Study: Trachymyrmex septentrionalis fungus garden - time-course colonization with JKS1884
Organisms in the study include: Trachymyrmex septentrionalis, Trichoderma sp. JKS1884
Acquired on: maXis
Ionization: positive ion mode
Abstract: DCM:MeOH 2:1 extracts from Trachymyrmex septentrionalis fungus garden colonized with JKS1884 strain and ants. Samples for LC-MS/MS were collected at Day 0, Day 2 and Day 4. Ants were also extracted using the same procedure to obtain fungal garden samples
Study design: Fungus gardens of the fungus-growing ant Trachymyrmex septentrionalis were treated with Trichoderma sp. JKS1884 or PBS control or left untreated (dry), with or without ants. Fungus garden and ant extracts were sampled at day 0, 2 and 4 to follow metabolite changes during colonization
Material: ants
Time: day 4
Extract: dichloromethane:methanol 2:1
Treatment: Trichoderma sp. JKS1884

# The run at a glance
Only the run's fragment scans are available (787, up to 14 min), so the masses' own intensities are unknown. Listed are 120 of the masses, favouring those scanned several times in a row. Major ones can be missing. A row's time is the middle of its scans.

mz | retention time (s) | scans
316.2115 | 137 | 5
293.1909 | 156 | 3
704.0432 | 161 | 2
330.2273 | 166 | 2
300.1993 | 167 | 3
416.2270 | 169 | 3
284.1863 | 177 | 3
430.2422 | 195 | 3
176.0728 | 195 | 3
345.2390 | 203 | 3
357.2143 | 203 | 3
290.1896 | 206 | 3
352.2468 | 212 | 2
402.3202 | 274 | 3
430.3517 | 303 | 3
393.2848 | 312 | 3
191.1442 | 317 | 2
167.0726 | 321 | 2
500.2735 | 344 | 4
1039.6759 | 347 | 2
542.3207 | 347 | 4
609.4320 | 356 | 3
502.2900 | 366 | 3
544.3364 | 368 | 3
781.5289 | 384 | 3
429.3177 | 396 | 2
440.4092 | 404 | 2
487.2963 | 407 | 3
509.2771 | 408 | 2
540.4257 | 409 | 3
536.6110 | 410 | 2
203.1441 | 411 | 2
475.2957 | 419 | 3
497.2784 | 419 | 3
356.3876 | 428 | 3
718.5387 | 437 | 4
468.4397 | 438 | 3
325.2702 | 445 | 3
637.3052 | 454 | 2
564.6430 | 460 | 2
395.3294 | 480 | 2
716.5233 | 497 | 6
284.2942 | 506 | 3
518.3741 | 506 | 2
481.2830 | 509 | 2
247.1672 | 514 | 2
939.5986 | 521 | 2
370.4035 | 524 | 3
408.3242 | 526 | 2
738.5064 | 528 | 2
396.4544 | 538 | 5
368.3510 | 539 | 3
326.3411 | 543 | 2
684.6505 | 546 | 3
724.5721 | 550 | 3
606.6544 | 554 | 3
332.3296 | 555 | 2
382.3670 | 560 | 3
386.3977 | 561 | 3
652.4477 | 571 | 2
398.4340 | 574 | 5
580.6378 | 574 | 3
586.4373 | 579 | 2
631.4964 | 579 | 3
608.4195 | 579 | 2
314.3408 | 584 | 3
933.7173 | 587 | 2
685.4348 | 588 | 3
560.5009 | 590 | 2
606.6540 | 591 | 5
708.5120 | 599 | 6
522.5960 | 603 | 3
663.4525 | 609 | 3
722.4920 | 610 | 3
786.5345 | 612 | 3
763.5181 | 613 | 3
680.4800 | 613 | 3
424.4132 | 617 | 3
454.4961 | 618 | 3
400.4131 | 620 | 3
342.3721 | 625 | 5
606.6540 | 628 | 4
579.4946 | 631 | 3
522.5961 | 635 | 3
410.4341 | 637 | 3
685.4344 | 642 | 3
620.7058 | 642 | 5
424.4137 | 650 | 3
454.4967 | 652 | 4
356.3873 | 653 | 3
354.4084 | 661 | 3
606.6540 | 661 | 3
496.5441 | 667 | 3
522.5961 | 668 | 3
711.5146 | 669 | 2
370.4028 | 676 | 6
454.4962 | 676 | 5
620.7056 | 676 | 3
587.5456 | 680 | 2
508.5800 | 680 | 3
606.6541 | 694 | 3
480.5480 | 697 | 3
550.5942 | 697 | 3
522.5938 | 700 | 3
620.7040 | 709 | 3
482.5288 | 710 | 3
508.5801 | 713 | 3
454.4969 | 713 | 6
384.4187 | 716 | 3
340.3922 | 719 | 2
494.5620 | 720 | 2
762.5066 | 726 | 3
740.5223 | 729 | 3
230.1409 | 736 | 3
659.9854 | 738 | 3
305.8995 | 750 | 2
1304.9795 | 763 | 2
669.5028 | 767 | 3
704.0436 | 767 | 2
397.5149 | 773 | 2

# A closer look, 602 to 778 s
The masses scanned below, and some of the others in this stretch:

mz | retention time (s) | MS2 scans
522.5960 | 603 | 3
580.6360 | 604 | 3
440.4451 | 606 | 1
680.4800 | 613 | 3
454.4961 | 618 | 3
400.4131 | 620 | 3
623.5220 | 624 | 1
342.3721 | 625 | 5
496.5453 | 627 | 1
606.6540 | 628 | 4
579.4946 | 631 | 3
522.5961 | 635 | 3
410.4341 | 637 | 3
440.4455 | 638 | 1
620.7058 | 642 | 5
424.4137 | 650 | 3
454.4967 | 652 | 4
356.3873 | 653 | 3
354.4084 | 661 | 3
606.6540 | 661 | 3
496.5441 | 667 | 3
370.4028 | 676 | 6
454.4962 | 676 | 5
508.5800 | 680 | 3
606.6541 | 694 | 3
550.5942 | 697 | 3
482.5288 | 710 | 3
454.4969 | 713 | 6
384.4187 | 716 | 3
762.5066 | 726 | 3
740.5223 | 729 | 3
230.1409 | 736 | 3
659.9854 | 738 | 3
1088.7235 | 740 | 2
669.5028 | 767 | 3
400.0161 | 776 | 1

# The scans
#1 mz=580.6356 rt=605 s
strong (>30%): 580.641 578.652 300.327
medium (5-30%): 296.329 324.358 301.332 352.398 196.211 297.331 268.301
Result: Ion formula probably C39H82NO+. A better scan would help confirm this.

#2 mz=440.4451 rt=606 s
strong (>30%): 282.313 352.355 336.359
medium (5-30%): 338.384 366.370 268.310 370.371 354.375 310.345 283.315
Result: Ion formula probably C28H58NO2+.

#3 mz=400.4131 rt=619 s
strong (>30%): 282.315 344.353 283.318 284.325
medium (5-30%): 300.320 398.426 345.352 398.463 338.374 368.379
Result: Precursor loses C4H8 to 344.353.

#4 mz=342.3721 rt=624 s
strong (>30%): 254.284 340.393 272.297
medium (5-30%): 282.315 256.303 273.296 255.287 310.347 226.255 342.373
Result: Ion formula probably C22H48NO+. The call may need more than this one scan.
Peak assignments: 226.255: C15H32N+; 254.284: C17H36N+ (C5H12O lost); 256.303: C17H38N+ (C5H10O lost); 272.297: C17H38NO+ (C5H10 lost); 310.347: C21H44N+ (CH4O lost); 342.373: precursor

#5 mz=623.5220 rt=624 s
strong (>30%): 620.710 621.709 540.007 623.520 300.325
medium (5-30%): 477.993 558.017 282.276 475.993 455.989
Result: Likely inorganic or metal-containing ion.

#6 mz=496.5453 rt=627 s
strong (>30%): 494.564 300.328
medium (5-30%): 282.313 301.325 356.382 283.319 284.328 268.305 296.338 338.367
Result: The ion is C33H70NO+. A better scan would help confirm this.

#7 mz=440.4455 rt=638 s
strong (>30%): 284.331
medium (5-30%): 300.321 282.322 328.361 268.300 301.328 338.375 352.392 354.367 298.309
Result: Ion formula probably C28H58NO2+.
Peak assignments: 268.300: C18H38N+; 284.331: C19H42N+; 328.361: C21H46NO+

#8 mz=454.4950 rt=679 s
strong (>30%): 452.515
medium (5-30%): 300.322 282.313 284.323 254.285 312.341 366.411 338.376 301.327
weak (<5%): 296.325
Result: Ion formula probably C30H64NO+. A better scan would help confirm this. Much of the strong signal is not assigned to this ion.

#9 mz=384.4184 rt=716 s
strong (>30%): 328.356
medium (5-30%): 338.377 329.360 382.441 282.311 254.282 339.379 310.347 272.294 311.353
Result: Ion formula probably C25H54NO+. A better scan would help confirm this.

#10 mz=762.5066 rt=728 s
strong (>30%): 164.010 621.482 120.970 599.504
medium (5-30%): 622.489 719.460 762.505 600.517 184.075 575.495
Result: The ion is C41H74NNaO8P+. Likely class: Glycerophospholipids.
Peak assignments: 120.970: C2H2O4P+; 164.010: C2H8NNaO4P+; 622.489: C40H64NO4+; 762.505: precursor

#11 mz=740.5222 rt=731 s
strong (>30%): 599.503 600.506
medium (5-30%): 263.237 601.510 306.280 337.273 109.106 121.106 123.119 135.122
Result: Lipid: PE 36:4 (C41H74NO8P, [M+H]+).
Peak assignments: 263.237: C18H31O+; 306.280: C20H36NO+; 599.503: C39H67O4+

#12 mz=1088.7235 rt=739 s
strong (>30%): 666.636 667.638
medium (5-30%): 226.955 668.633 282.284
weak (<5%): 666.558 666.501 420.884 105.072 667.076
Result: Ion formula probably C54H107NO18P+. Likely class: Sphingolipids.

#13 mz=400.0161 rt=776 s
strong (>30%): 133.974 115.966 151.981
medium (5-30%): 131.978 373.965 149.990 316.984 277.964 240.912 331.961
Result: Likely inorganic or metal-containing ion.

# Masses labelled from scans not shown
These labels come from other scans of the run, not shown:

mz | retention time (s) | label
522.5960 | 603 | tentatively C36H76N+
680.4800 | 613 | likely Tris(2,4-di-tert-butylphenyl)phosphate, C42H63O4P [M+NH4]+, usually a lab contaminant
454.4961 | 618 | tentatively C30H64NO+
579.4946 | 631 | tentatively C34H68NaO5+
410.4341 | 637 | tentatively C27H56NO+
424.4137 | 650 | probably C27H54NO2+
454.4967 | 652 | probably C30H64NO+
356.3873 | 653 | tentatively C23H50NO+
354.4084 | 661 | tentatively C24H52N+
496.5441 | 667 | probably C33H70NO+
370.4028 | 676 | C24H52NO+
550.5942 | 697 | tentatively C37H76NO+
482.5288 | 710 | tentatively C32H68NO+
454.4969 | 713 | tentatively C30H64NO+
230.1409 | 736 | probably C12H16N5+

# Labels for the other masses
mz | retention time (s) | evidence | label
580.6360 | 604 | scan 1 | tentatively C39H82NO+
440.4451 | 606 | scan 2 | tentatively C28H58NO2+
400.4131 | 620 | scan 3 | unknown
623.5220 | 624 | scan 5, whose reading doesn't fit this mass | unknown
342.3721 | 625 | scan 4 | tentatively C22H48NO+
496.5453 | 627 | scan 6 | probably C33H70NO+
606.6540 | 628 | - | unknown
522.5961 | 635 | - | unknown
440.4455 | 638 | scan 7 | tentatively C28H58NO2+
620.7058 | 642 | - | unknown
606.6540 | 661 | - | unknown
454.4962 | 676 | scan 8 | tentatively C30H64NO+ (the spectrum may be mixed)
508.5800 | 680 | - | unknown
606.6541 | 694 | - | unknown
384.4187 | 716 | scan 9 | tentatively C25H54NO+
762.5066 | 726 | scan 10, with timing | probably [M+Na]+ of the molecule that gives 740.5223 (PE 36:4)
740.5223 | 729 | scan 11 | PE 36:4, C41H74NO8P [M+H]+
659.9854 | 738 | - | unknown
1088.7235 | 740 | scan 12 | tentatively C54H107NO18P+
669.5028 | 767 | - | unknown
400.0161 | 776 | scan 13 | probably an inorganic or metal-containing ion

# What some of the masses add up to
- At 729 s, 2 masses probably come from one molecule, PE 36:4 (C41H74NO8P): 740.5223 [M+H]+ and 762.5066 [M+Na]+.